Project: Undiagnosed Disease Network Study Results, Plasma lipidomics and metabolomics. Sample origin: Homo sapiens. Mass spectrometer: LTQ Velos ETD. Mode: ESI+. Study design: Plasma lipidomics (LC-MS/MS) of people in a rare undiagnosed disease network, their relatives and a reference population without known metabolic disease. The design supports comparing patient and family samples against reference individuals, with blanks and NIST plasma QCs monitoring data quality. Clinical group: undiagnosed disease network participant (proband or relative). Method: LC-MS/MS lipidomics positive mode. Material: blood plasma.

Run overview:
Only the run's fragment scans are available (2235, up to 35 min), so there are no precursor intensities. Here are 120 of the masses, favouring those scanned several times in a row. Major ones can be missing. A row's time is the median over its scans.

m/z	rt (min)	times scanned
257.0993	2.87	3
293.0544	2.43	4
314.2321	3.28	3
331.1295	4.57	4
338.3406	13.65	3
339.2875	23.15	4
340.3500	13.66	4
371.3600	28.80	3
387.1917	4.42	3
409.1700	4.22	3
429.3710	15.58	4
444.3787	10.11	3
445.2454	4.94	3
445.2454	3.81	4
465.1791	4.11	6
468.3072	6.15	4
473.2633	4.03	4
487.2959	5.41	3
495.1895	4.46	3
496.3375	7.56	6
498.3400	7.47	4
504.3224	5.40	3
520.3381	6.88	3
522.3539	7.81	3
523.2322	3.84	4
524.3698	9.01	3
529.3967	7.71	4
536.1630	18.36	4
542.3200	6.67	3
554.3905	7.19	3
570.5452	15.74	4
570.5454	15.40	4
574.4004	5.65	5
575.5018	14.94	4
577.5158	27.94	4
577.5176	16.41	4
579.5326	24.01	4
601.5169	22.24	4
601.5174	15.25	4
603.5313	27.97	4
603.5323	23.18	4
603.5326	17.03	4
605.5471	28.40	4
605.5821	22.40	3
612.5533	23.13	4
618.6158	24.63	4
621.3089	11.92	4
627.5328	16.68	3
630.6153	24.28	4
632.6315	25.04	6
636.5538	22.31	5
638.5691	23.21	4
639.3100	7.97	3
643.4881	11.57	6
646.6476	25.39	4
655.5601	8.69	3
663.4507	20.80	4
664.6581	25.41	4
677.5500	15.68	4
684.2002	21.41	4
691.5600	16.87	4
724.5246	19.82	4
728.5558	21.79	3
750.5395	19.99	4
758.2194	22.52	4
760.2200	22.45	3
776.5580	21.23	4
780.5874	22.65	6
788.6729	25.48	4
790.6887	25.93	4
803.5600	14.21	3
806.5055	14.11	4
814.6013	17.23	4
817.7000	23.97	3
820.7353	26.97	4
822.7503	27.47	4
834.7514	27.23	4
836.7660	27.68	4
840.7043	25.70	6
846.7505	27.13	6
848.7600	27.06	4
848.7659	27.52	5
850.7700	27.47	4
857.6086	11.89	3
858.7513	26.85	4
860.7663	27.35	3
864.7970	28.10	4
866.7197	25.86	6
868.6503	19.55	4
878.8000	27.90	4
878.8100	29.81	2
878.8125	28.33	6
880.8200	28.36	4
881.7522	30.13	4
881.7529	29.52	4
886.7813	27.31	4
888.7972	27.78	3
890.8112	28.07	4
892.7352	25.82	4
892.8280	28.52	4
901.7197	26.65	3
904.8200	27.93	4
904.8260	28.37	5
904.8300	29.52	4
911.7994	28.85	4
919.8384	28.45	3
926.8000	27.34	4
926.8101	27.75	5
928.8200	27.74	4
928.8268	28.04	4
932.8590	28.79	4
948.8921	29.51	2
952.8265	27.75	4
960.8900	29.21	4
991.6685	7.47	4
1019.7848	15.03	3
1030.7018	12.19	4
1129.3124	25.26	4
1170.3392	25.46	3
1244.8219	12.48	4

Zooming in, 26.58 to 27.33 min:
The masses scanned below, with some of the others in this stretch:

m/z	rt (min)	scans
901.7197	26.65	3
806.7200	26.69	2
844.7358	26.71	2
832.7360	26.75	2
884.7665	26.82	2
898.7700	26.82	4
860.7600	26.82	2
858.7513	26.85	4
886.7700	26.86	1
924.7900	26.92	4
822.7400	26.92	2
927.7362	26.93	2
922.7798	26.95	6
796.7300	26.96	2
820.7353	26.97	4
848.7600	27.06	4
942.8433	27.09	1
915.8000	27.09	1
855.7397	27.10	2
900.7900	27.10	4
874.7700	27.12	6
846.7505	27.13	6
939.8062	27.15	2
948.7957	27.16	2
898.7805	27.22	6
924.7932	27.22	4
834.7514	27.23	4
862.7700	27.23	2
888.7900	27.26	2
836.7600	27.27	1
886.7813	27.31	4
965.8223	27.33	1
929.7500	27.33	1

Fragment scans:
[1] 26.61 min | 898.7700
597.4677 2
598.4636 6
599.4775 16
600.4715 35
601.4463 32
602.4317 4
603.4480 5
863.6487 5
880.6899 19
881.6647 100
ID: Tentative composition C57H102NO6+. What was isolated is the M+2 isotope of that ion.

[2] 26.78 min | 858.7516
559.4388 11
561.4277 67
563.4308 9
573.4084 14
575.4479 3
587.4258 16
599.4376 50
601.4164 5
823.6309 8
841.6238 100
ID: The ion is C54H100NO6+. A better scan would help confirm this. Some main peaks are unassigned, so the spectrum may be mixed.

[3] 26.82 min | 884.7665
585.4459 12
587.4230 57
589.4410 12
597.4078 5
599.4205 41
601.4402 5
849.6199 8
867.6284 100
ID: Tentative composition C56H102NO6+. Some main peaks are unassigned, so the spectrum may be mixed.

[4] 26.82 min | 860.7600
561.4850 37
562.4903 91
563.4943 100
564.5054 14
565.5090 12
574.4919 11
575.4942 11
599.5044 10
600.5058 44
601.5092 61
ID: Tentative composition C54H100NO6+. What was isolated is the M+2 isotope of that ion.

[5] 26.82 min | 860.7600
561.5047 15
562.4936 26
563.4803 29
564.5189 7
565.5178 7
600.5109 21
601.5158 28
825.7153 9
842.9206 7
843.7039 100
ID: Tentative composition C54H100NO6+. What was isolated is the M+2 isotope of that ion.

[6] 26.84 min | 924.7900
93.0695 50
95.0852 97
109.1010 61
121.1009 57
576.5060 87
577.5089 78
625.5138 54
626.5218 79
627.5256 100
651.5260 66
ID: The ion is C59H104NO6+. (p = 0.96) Class: Glycerolipids. What was isolated is the M+2 isotope of that ion.

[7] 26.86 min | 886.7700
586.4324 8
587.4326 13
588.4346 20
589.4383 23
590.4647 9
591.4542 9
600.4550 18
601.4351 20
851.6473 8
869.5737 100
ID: Tentative composition C56H102NO6+. What was isolated is the M+2 isotope of that ion.

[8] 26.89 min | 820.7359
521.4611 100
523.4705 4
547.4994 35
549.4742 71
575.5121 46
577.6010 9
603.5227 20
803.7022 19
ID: Tentative composition C51H98NO6+.

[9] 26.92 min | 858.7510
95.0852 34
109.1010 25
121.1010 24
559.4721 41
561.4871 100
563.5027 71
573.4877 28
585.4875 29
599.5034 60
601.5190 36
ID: Level 3: TG 51:4 | C54H96O6 | [M+NH4]+.
Peaks:
95.0852: C7H11+
109.1010: C8H13+
121.1010: C9H13+
559.4721: C36H63O4+
561.4871: C36H65O4+
563.5027: C36H67O4+
573.4877: C37H65O4+
585.4875: C38H65O4+
599.5034: C39H67O4+
601.5190: C39H69O4+

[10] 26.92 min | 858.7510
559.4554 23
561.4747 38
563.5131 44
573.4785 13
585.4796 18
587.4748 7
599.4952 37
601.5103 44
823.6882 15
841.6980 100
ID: The ion is C54H100NO6+.

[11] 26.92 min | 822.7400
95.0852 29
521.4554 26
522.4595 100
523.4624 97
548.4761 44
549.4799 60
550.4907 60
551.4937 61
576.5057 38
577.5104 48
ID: Tentative composition C51H98NO6+. What was isolated is the M+2 isotope of that ion.

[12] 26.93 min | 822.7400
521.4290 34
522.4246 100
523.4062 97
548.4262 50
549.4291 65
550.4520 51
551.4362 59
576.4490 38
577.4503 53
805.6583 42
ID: Tentative composition C51H98NO6+. What was isolated is the M+2 isotope of that ion.

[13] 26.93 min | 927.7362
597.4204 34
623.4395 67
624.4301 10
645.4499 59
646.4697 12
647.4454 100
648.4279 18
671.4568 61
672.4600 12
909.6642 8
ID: The ion is C59H100NaO6+. A better scan would help confirm this.

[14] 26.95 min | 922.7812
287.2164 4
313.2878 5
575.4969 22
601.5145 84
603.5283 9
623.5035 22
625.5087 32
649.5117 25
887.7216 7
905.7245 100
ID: The ion is C59H104NO6+.

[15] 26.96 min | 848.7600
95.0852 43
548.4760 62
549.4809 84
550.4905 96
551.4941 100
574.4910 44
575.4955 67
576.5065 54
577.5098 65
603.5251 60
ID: Tentative composition C53H100NO6+. What was isolated is the M+2 isotope of that ion.

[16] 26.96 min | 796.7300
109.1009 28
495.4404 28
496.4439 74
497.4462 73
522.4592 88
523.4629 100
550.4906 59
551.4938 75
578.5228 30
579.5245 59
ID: Tentative composition C49H96NO6+. What was isolated is the M+2 isotope of that ion.

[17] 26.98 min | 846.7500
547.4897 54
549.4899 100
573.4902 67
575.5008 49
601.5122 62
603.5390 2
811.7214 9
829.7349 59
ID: Level 3: TG 50:3 | C53H96O6 | [M+NH4]+. Only the total of carbons and double bonds is known.
Peaks:
547.4897: C32H67O6+
575.5008: C37H67O4+

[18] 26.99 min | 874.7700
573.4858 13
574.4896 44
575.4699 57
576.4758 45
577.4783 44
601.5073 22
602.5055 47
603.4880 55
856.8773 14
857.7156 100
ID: The ion is C55H102NO6+. What was isolated is the M+2 isotope of that ion.

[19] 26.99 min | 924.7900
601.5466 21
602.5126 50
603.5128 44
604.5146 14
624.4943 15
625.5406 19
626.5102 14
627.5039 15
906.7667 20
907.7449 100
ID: The ion is C59H104NO6+. (p = 0.92) Class: Glycerolipids. What was isolated is the M+2 isotope of that ion.

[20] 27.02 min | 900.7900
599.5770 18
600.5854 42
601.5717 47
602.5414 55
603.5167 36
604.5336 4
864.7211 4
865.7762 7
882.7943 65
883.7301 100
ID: The ion is C57H104NO6+. What was isolated is the M+2 isotope of that ion.

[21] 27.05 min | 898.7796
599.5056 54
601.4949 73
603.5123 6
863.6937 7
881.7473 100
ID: The ion is C57H104NO6+.

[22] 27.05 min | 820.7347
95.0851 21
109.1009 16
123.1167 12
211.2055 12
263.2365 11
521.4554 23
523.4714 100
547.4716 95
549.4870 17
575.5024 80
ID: Lipid: TG 48:2 (C51H94O6, [M+NH4]+). Only the total of carbons and double bonds is known.
Peaks:
95.0851: C7H11+
109.1009: C8H13+
123.1167: C9H15+
211.2055: C14H27O+
263.2365: C18H31O+
521.4554: C33H61O4+
523.4714: C33H63O4+
547.4716: C35H63O4+
549.4870: C35H65O4+
575.5024: C37H67O4+

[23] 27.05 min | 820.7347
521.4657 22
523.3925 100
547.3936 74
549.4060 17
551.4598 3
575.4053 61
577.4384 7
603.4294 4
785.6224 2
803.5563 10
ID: Tentative composition C51H98NO6+. A better scan would help confirm this. Some main peaks are unassigned, so the spectrum may be mixed.

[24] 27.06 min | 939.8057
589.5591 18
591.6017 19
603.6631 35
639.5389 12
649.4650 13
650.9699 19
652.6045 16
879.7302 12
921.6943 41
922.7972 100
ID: Tentative composition C59H107N2O6+. Another ion of the same compound would help confirm this.

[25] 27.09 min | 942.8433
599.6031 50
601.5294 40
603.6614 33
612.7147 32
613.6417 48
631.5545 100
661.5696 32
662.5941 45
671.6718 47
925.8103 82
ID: The ion is C60H112NO6+.

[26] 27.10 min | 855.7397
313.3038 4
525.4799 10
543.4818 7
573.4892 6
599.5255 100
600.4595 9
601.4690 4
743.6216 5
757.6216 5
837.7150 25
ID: C55H99O6+; most likely C55H98O6 as [M+H]+. No structure assigned. (p = 0.76). Class: Glycerolipids.
Peaks:
573.4892: C37H65O4+
599.5255: C36H71O6+

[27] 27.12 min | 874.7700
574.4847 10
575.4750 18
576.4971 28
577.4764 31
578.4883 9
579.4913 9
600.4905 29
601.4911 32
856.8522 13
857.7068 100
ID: Tentative composition C55H102NO6+. What was isolated is the M+2 isotope of that ion.

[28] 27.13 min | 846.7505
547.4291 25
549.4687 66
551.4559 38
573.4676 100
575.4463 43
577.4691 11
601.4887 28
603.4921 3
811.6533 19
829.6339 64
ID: Tentative composition C53H100NO6+. A better scan would help confirm this. Some main peaks are unassigned, so the spectrum may be mixed.

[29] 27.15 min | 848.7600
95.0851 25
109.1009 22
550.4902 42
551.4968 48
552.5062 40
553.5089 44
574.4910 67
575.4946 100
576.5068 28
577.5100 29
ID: The ion is C53H100NO6+. What was isolated is the M+2 isotope of that ion.

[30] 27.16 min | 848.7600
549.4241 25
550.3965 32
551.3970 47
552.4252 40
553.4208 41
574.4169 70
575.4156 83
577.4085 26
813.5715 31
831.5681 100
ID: Tentative composition C53H100NO6+. What was isolated is the M+2 isotope of that ion.

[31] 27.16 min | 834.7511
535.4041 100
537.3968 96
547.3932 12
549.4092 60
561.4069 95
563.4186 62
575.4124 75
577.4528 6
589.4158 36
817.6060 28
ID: Tentative composition C52H100NO6+. Some main peaks are unassigned, so the spectrum may be mixed.

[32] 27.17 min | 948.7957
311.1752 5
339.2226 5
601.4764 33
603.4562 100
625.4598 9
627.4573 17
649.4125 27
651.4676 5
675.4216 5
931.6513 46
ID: Tentative composition C61H106NO6+. A better scan would help confirm this.

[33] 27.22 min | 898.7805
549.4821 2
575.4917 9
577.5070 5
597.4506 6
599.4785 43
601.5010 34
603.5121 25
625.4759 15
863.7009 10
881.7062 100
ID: Tentative composition C57H104NO6+. Some main peaks are unassigned, so the spectrum may be mixed.

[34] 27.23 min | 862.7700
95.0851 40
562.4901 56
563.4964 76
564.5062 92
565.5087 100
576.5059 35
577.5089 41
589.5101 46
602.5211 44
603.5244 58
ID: Tentative composition C54H102NO6+. What was isolated is the M+2 isotope of that ion.

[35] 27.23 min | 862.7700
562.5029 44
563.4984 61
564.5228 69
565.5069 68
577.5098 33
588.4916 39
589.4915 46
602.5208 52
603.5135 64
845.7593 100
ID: Tentative composition C54H102NO6+. What was isolated is the M+2 isotope of that ion.

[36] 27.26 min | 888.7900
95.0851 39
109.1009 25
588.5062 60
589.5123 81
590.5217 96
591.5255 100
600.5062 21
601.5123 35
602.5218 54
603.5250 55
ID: The ion is C56H104NO6+. What was isolated is the M+2 isotope of that ion.

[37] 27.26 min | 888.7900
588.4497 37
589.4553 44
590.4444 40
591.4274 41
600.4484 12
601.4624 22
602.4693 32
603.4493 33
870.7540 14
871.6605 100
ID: Tentative composition C56H104NO6+. What was isolated is the M+2 isotope of that ion.

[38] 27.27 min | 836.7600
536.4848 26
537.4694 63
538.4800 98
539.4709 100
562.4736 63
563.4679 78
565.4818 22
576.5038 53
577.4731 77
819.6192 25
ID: Tentative composition C52H100NO6+. What was isolated is the M+2 isotope of that ion.

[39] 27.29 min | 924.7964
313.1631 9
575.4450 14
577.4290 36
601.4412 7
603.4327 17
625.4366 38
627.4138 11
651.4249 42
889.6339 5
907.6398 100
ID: The ion is C59H106NO6+. Some main peaks are unassigned, so the spectrum may be mixed.

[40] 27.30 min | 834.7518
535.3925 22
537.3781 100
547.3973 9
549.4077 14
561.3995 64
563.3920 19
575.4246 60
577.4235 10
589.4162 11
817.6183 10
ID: Tentative composition C52H100NO6+. Some main peaks are unassigned, so the spectrum may be mixed.

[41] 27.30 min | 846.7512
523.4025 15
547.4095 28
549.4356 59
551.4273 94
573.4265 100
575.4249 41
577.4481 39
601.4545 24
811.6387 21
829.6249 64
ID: The ion is C53H100NO6+. A better scan would help confirm this. Some main peaks are unassigned, so the spectrum may be mixed.

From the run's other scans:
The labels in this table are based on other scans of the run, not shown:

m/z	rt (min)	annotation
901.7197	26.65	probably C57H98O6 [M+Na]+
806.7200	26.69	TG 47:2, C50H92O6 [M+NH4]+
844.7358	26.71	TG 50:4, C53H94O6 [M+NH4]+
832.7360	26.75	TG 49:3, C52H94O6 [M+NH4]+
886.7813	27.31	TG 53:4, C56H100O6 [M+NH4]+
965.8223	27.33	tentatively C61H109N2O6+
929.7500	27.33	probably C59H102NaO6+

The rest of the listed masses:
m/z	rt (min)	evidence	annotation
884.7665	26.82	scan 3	tentatively C56H102NO6+ (the spectrum may be mixed)
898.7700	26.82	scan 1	perhaps an isotope peak of C57H102NO6+
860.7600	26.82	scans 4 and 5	perhaps an isotope peak of C54H100NO6+
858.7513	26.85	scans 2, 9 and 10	TG 51:4, C54H96O6 [M+NH4]+
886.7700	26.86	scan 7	perhaps an isotope peak of C56H102NO6+
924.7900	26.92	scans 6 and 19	perhaps an isotope peak of C59H104NO6+
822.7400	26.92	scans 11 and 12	perhaps an isotope peak of C51H98NO6+
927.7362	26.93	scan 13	probably C59H100NaO6+
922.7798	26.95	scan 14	probably C59H104NO6+
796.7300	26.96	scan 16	perhaps an isotope peak of C49H96NO6+
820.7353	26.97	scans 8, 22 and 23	TG 48:2, C51H94O6 [M+NH4]+
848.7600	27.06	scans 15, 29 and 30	perhaps an isotope peak of C53H100NO6+
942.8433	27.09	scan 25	probably C60H112NO6+
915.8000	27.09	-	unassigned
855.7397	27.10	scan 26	probably C55H98O6 [M+H]+
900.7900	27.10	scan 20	perhaps an isotope peak of C57H104NO6+
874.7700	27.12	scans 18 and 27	perhaps an isotope peak of C55H102NO6+
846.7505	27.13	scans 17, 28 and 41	TG 50:3, C53H96O6 [M+NH4]+
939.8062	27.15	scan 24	tentatively C59H107N2O6+
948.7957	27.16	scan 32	tentatively C61H106NO6+
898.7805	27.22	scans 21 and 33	probably C57H104NO6+
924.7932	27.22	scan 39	probably C59H106NO6+ (the spectrum may be mixed)
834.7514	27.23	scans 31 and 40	tentatively C52H100NO6+ (the spectrum may be mixed)
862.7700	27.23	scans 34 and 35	perhaps an isotope peak of C54H102NO6+
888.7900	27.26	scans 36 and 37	perhaps an isotope peak of C56H104NO6+
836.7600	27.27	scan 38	perhaps an isotope peak of C52H100NO6+